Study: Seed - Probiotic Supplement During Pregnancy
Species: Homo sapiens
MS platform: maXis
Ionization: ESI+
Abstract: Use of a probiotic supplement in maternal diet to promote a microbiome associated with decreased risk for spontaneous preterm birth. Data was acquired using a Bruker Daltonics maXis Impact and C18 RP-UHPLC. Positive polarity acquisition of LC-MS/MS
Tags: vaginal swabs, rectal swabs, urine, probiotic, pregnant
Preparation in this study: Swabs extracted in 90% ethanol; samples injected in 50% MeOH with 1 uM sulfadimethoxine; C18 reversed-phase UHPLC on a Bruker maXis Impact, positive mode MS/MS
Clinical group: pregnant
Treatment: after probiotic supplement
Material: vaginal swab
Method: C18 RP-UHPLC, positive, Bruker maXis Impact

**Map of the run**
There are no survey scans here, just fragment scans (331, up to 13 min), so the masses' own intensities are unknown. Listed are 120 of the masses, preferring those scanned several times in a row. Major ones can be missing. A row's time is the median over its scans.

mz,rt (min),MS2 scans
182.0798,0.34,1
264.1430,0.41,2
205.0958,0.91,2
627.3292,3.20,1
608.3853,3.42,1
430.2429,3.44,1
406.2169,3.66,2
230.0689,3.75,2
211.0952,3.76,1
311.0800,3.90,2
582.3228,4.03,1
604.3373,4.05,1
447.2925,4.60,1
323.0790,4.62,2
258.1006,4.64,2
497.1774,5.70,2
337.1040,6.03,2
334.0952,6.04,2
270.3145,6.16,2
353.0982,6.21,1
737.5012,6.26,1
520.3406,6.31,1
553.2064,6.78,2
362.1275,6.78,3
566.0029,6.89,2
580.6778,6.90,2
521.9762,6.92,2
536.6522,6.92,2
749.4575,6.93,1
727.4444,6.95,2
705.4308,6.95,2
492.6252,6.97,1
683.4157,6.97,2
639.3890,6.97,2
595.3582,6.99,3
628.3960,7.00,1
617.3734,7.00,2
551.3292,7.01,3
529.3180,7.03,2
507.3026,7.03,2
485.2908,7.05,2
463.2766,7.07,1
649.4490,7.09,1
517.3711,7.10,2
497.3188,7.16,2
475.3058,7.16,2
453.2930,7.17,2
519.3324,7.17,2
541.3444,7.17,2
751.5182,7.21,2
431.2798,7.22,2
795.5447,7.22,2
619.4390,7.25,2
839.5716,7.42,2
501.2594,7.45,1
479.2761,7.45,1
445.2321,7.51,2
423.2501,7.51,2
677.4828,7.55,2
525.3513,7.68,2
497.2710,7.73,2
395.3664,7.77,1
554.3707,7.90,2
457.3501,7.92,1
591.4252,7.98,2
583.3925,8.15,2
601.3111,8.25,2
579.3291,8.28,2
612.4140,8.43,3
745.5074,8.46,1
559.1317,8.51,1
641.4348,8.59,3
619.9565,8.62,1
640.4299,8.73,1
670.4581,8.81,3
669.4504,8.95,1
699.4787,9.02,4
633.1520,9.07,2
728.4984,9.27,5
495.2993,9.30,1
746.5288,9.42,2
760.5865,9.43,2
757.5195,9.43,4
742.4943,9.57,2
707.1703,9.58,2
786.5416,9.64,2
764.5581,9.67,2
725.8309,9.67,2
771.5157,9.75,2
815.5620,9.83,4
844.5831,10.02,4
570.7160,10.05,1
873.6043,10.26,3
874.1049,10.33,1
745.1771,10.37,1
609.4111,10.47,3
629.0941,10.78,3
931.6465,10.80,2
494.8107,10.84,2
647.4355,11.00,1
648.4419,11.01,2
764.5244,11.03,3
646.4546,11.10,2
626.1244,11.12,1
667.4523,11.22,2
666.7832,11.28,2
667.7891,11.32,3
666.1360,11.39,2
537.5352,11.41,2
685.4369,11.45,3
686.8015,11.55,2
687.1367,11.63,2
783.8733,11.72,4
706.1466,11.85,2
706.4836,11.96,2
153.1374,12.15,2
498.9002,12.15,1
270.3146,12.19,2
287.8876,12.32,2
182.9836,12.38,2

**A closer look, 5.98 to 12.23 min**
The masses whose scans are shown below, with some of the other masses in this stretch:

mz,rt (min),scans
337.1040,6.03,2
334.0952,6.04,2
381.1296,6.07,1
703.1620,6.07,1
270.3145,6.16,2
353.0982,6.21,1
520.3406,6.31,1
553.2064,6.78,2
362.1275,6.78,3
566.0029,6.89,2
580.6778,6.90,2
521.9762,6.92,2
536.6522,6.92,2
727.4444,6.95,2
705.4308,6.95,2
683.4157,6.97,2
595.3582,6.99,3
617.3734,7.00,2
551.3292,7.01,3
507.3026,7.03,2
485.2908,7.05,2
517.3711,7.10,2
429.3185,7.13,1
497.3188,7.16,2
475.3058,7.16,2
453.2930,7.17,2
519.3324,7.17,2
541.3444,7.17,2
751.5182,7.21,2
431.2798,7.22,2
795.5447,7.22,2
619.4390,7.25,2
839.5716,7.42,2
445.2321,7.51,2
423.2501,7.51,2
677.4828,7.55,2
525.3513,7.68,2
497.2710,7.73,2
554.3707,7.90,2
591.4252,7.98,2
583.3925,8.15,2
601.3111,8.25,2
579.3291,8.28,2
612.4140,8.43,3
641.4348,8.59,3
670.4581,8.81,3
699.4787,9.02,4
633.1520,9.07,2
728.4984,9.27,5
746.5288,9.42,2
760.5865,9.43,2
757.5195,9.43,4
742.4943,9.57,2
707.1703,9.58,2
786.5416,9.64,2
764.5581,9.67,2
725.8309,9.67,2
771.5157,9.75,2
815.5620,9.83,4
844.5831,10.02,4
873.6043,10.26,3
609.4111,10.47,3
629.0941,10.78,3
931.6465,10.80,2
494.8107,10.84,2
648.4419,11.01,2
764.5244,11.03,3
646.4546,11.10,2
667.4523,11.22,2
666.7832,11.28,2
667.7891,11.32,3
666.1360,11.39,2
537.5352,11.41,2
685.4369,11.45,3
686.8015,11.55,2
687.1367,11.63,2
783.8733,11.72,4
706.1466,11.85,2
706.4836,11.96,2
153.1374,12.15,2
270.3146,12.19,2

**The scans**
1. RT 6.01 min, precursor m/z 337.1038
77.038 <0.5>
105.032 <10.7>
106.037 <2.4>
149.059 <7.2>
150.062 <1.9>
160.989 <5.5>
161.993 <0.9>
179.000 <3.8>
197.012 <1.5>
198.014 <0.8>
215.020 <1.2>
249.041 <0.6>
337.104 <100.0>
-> Likely Diethylene glycol dibenzoate, O=C(OCCOCCOC(=O)c1ccccc1)c1ccccc1 (C18H18O5, [M+Na]+). Class: Benzene and substituted derivatives. This ion alone may not settle the call.

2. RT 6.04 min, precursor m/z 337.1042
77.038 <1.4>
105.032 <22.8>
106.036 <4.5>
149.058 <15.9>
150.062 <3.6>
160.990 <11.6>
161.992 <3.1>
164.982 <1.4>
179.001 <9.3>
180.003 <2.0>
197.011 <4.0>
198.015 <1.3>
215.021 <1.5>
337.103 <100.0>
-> Likely Diethylene glycol dibenzoate, O=C(OCCOCCOC(=O)c1ccccc1)c1ccccc1 (C18H18O5, [M+Na]+). Class: Benzene and substituted derivatives.
Ranked candidates for C18H18O5 [M+Na]+: 0.86 Diethylene glycol dibenzoate, O=C(OCCOCCOC(=O)c1ccccc1)c1ccccc1; 0.14 none of these

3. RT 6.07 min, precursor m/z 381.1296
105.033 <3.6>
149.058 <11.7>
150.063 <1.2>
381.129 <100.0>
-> Best structure, with high confidence: Triethylene glycol dibenzoate, O=C(OCCOCCOCCOC(=O)c1ccccc1)c1ccccc1 (C20H22O6, [M+Na]+). Class: Benzene and substituted derivatives.
Ranked candidates for C20H22O6 [M+Na]+: 0.91 Triethylene glycol dibenzoate, O=C(OCCOCCOCCOC(=O)c1ccccc1)c1ccccc1; 0.09 none of these

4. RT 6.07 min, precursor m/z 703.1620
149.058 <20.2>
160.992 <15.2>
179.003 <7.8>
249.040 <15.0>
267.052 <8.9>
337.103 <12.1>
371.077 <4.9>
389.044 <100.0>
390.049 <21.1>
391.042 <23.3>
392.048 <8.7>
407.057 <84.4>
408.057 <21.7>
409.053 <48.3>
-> Ranked ion formulas (unconfirmed): C28H35N2O17S+ 0.09.

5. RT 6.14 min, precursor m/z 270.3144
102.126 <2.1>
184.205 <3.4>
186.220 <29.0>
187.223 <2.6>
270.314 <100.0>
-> The ion is C18H40N+. Class: Organonitrogen compounds.
Peaks: 102.126: C6H16N+ (C12H24 lost); 184.205: C12H26N+ (C6H14 lost); 186.220: C12H28N+ (C6H12 lost); 270.314: precursor

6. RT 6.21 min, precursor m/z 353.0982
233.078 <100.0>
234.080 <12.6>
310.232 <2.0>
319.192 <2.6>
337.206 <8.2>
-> Likely formula C18H18O6 ([M+Na]+, ion C18H18NaO6+).
Peaks: 233.078: C11H14NaO4+ (C7H4O2 lost)
Ranked candidates for C18H18O6 [M+Na]+: 0.07 4-(2-hydroxybenzoyl)oxybutyl 2-hydroxybenzoate, O=C(OCCCCOC(=O)c1ccccc1O)c1ccccc1O (in silico); 0.05 3-(2-hydroxybenzoyl)oxybutyl 2-hydroxybenzoate, CC(CCOC(=O)c1ccccc1O)OC(=O)c1ccccc1O; 0.88 none of these

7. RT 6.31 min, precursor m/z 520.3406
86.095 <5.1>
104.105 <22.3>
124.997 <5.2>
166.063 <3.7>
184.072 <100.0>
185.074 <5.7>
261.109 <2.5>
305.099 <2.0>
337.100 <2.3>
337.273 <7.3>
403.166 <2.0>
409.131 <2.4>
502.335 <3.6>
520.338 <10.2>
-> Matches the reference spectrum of LPC 18:2: C26H50NO7P, ion [M+H]+.
Peaks: 86.095: C5H12N+; 166.063: C5H13NO3P+; 184.072: C5H15NO4P+; 520.338: precursor

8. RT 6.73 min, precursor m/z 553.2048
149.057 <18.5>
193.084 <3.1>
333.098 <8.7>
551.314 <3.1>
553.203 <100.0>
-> Ion formula probably C28H34NaO10+. This scan alone may not settle the call.
Peaks: 149.057: C7H10NaO2+; 553.203: precursor
Ranked candidates for C28H34O10 [M+Na]+: 0.34 bis[2-(2-benzoyloxyethoxy)ethyl] hexanedioate, O=C(CCCCC(=O)OCCOCCOC(=O)c1ccccc1)OCCOCCOC(=O)c1ccccc1; 0.66 none of these

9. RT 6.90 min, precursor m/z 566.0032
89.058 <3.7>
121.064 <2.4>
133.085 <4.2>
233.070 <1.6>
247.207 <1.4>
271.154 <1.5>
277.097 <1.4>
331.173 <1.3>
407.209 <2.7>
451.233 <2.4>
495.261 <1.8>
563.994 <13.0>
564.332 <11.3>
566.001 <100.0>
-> By mass alone: 89.058 C4H9O2+.

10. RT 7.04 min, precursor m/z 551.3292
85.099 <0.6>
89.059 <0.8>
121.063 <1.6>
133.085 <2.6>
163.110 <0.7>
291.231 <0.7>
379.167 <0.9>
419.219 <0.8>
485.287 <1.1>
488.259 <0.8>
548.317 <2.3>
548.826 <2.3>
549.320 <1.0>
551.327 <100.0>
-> By mass alone: 89.059 C4H9O2+, 85.099 C6H13+.

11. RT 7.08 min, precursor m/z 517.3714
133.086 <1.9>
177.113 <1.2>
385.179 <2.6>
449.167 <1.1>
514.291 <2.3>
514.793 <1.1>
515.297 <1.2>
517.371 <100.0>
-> Ion formula probably C26H54NaO8+. This scan alone may not settle the call.

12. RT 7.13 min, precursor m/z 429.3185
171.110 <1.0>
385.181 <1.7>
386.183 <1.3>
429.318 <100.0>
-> Ion formula probably C22H46NaO6+. This scan alone may not settle the call.

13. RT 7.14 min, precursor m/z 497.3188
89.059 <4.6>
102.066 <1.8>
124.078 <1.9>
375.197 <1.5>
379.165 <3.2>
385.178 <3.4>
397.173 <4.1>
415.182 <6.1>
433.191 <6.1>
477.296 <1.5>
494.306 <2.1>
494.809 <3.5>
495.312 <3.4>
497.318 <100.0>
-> By mass alone: 124.078 C7H10NO+, 89.059 C4H9O2+.

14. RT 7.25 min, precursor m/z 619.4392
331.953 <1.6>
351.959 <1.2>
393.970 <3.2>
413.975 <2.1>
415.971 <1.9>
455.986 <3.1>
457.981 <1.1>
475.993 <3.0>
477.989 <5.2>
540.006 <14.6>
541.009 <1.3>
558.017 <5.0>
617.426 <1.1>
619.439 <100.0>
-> Ion formula probably C31H64NaO10+. This ion alone may not settle the call.

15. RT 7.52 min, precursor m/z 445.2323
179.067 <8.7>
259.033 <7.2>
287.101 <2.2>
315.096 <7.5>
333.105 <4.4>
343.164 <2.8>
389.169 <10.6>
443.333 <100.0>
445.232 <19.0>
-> Ion formula probably C20H39NaO7P+. Much of the strong signal is not assigned to this ion.

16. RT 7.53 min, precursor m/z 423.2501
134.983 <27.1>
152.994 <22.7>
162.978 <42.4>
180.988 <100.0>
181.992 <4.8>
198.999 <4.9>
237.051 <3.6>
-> Tentatively dibutyl 2-dibutoxyphosphorylbutanedioate, CCCCOC(=O)CC(C(=O)OCCCC)P(=O)(OCCCC)OCCCC (C20H39O7P, [M+H]+).
Peaks: 134.983: C3H4O4P+; 152.994: C3H6O5P+; 162.978: C4H4O5P+; 180.988: C4H6O6P+; 198.999: C4H8O7P+
Ranked candidates for C20H39O7P [M+H]+: 0.64 dibutyl 2-dibutoxyphosphorylbutanedioate, CCCCOC(=O)CC(C(=O)OCCCC)P(=O)(OCCCC)OCCCC; 0.36 none of these

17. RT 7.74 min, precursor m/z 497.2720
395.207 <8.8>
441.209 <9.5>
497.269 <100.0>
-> Tentatively Lunacalcipol, C=C1C(=CC=C2CCCC3(C)C(C(C)CC=CS(=O)(=O)C(C)(C)C)=CCC23)CC(O)CC1O (C28H42O4S, [M+Na]+). This scan alone may not settle the call.
Peaks: 441.209: C24H34NaO4S+ (C4H8 lost); 497.269: precursor
Ranked candidates for C28H42O4S [M+Na]+: 0.54 Lunacalcipol, C=C1C(=CC=C2CCCC3(C)C(C(C)CC=CS(=O)(=O)C(C)(C)C)=CCC23)CC(O)CC1O; 0.46 none of these

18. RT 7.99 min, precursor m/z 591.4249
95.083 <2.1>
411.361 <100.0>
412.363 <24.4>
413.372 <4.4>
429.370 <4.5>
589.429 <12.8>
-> Likely formula C35H58O7 ([M+H]+, ion C35H59O7+).
Peaks: 411.361: C29H47O+ (C6H12O6 lost); 429.370: C29H49O2+ (C6H10O5 lost)
Ranked candidates for C35H58O7 [M+H]+: 0.47 CCC(CCC(C)C1CCC2C3C(=O)C=C4CC(OC5OC(CO)C(O)C(O)C5O)CCC4(C)C3CCC12C)C(C)C; 0.53 none of these

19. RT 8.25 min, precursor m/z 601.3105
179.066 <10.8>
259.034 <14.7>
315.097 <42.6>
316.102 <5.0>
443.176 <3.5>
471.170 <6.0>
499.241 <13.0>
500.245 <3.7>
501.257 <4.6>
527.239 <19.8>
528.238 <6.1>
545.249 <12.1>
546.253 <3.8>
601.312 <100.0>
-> Likely formula C28H51O10P ([M+Na]+, ion C28H51NaO10P+).
Peaks: 179.066: C8H12NaO3+; 527.239: C24H41NaO9P+ (C4H10O lost); 545.249: C24H43NaO10P+ (C4H8 lost); 601.312: precursor

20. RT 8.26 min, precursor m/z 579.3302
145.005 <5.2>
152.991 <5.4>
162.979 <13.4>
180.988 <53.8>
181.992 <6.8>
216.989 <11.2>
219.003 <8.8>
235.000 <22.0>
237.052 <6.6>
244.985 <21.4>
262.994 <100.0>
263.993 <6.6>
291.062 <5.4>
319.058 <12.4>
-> Elutes with scan 19, and together they fit one molecule, C28H51O10P, as [M+Na]+ there and [M+H]+ here. The ion is then C28H52O10P+.
Peaks: 145.005: C5H6O3P+; 162.979: C4H4O5P+; 180.988: C4H6O6P+; 216.989: C7H6O6P+; 219.003: C7H8O6P+; 235.000: C7H8O7P+; 237.052: C8H14O6P+; 244.985: C8H6O7P+; 262.994: C8H8O8P+; 291.062: C11H16O7P+
Ranked candidates for C28H51O10P [M+H]+: 0.13 CCCCOC(=O)CC(C(=O)OCCCC)P(=O)(OCCCC)C(CC(=O)OCCCC)C(=O)OCCCC (in silico); 0.87 none of these

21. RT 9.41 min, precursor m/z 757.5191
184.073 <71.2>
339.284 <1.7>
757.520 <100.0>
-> Ranked ion formulas (unconfirmed): C45H74O7P+ 0.10.

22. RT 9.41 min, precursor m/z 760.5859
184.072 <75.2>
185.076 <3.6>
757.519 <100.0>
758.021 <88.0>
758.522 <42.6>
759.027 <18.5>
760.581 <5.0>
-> Lipid: PC 34:1 (C42H82NO8P, [M+H]+).
Peaks: 184.072: C5H15NO4P+; 760.581: precursor

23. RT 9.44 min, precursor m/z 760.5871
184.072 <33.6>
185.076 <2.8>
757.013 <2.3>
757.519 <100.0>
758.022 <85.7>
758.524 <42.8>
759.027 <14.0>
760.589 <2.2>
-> The ion is C42H83NO8P+. This scan alone may not settle the call. Much of the strong signal is not assigned to this ion.

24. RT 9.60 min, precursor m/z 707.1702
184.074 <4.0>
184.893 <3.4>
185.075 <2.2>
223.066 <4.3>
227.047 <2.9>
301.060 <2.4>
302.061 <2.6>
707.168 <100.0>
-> Likely siloxane background ion. This scan alone may not settle the call.

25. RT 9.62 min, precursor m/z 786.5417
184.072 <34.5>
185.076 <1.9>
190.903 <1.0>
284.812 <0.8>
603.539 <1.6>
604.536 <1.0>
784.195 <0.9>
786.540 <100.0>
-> Ion formula probably C44H78NNaO7P+. This ion alone may not settle the call.

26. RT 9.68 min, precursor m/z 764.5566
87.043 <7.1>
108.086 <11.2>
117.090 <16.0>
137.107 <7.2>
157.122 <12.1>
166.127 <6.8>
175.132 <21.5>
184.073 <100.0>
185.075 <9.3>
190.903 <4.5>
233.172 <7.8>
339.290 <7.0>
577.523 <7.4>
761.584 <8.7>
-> Lipid: PC O-36:6 (C44H78NO7P, [M+H]+).
Peaks: 87.043: C4H7O2+; 117.090: C6H13O2+; 157.122: C9H17O2+; 175.132: C9H19O3+; 184.073: C5H15NO4P+; 339.290: C21H39O3+; 577.523: C37H69O4+ (C7H10NO3P lost)

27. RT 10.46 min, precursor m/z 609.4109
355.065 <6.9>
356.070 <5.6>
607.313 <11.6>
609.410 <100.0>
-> Likely siloxane background ion. This scan alone may not settle the call.

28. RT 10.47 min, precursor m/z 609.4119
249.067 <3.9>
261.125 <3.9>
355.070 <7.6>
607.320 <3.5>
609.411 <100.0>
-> Likely siloxane background ion. This scan alone may not settle the call.

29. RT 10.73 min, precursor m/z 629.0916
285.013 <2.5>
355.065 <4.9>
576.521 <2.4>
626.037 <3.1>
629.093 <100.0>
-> Likely siloxane background ion. This scan alone may not settle the call.

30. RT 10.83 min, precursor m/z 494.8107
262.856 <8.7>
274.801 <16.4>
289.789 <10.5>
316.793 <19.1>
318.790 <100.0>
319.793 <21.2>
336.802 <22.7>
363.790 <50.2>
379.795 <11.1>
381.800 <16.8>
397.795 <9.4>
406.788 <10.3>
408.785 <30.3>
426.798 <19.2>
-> Likely inorganic or metal-containing ion.

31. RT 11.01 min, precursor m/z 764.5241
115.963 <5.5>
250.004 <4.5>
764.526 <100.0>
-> Ion formula probably C43H75NO8P+. This scan alone may not settle the call.

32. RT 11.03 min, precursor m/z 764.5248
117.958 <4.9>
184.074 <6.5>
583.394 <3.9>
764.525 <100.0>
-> Ion formula probably C43H75NO8P+.

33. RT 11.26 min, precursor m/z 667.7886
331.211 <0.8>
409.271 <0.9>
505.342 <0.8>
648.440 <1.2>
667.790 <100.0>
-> Likely inorganic or metal-containing ion. This scan alone may not settle the call.

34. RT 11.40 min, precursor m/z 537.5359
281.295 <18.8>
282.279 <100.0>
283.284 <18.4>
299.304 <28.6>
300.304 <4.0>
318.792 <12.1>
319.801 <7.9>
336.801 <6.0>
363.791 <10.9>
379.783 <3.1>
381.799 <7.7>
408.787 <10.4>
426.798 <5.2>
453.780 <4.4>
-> [M+H]+ of C34H68N2O2; a weak lead is N-[2-(hexadecanoylamino)ethyl]hexadecanamide, CCCCCCCCCCCCCCCC(=O)NCCNC(=O)CCCCCCCCCCCCCCC or something close to it. This scan alone may not settle the call.
Peaks: 281.295: C18H37N2+; 282.279: C18H36NO+; 299.304: C18H39N2O+

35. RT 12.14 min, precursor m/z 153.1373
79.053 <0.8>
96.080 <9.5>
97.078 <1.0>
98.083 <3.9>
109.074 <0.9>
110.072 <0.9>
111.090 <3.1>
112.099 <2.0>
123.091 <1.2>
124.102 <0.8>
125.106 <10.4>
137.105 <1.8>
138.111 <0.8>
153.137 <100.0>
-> The ion is C9H17N2+.
Peaks: 79.053: C6H7+ (C3H10N2 lost); 96.080: C6H10N+ (C3H7N lost); 97.078: C5H9N2+ (C4H8 lost); 111.090: C6H11N2+ (C3H6 lost); 123.091: C7H11N2+ (C2H6 lost); 125.106: C7H13N2+ (C2H4 lost); 153.137: precursor

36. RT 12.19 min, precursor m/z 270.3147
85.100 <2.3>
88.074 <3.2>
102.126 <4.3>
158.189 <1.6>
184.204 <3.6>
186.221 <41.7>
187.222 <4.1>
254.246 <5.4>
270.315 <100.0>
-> The ion is C18H40N+.
Peaks: 85.100: C6H13+ (C12H27N lost); 102.126: C6H16N+ (C12H24 lost); 186.221: C12H28N+ (C6H12 lost); 270.315: precursor

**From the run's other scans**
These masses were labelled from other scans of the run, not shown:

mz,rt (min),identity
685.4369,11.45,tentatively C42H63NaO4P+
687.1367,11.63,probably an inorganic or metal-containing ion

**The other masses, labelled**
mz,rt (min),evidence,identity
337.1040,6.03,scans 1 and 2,"likely Diethylene glycol dibenzoate, C18H18O5 [M+Na]+, usually a lab contaminant"
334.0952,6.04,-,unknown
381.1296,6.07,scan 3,"Triethylene glycol dibenzoate, C20H22O6 [M+Na]+, usually a lab contaminant"
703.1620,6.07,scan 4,unknown
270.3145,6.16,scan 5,C18H40N+
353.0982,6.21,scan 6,probably C18H18O6 [M+Na]+
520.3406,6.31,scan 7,"putatively LPC 18:2, C26H50NO7P [M+H]+"
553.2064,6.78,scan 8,tentatively C28H34NaO10+
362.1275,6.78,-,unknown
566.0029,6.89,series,"probably an ethoxylated polymer, one of a series 44.026 Da apart in neutral mass"
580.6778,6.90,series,"probably an ethoxylated polymer, one of a series 44.026 Da apart in neutral mass"
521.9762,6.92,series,"probably an ethoxylated polymer, one of a series 44.026 Da apart in neutral mass"
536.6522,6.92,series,"probably an ethoxylated polymer, one of a series 44.026 Da apart in neutral mass"
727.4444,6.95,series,"probably an ethoxylated polymer, one of a series 44.026 Da apart in neutral mass"
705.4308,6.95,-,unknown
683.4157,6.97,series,"probably an ethoxylated polymer, one of a series 44.026 Da apart in neutral mass"
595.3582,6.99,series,"probably an ethoxylated polymer, one of a series 44.026 Da apart in neutral mass"
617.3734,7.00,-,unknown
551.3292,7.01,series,"probably an ethoxylated polymer, one of a series 44.026 Da apart in neutral mass"
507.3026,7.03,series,"probably an ethoxylated polymer, one of a series 44.026 Da apart in neutral mass"
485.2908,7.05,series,"probably an ethoxylated polymer, one of a series 44.026 Da apart in neutral mass"
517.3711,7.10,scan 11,tentatively C26H54NaO8+
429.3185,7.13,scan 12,tentatively C22H46NaO6+
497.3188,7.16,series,"probably an ethoxylated polymer, one of a series 44.026 Da apart in neutral mass"
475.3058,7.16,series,"probably an ethoxylated polymer, one of a series 44.026 Da apart in neutral mass"
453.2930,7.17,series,"probably an ethoxylated polymer, one of a series 44.026 Da apart in neutral mass"
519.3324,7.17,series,"probably an ethoxylated polymer, one of a series 44.026 Da apart in neutral mass"
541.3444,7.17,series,"probably an ethoxylated polymer, one of a series 44.026 Da apart in neutral mass"
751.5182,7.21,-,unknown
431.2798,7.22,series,"probably an ethoxylated polymer, one of a series 44.026 Da apart in neutral mass"
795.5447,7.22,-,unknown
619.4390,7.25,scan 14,tentatively C31H64NaO10+
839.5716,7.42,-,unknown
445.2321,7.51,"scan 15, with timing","probably [M+Na]+ of the molecule that gives 423.2501 (tentatively dibutyl 2-dibutoxyphosphorylbutanedioate), usually a lab contaminant"
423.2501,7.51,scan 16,"tentatively dibutyl 2-dibutoxyphosphorylbutanedioate, C20H39O7P [M+H]+, usually a lab contaminant"
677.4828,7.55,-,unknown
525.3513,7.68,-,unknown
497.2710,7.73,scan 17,"tentatively Lunacalcipol, C28H42O4S [M+Na]+"
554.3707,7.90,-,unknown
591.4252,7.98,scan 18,probably C35H58O7 [M+H]+
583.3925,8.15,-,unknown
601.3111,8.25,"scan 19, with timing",probably [M+Na]+ of the molecule that gives 579.3291 (C28H51O10P)
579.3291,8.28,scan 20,probably C28H51O10P [M+H]+
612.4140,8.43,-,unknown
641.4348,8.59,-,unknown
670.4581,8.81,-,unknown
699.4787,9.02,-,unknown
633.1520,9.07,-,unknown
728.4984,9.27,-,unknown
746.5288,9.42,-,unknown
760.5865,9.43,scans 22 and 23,"PC 34:1, C42H82NO8P [M+H]+"
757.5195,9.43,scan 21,unknown
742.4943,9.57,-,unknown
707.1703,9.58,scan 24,probably a siloxane background ion
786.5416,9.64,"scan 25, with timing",probably [M+Na]+ of the molecule that gives 764.5581 (PC O-36:6)
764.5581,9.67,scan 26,"PC O-36:6, C44H78NO7P [M+H]+"
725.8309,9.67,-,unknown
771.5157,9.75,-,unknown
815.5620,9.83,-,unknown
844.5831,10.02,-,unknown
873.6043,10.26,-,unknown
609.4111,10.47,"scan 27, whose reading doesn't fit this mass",unknown
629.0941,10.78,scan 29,probably a siloxane background ion
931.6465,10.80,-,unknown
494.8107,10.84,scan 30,probably an inorganic or metal-containing ion
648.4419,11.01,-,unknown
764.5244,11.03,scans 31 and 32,tentatively C43H75NO8P+
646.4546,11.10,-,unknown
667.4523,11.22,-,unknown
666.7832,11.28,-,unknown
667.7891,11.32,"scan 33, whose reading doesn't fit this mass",unknown
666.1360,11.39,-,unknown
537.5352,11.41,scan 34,"tentatively N-[2-(hexadecanoylamino)ethyl]hexadecanamide or an isomer, C34H68N2O2 [M+H]+, usually a lab contaminant"
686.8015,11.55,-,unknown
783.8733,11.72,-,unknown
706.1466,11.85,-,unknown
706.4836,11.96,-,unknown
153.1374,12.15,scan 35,C9H17N2+
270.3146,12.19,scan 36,C18H40N+

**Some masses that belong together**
- At 7.51 min, 2 masses probably come from one molecule, tentatively dibutyl 2-dibutoxyphosphorylbutanedioate (C20H39O7P), usually a lab contaminant: 423.2501 [M+H]+ and 445.2321 [M+Na]+.
- At 8.28 min, 2 masses probably come from one molecule, C28H51O10P: 579.3291 [M+H]+ and 601.3111 [M+Na]+.
- At 9.67 min, 2 masses probably come from one molecule, PC O-36:6 (C44H78NO7P): 764.5581 [M+H]+ and 786.5416 [M+Na]+.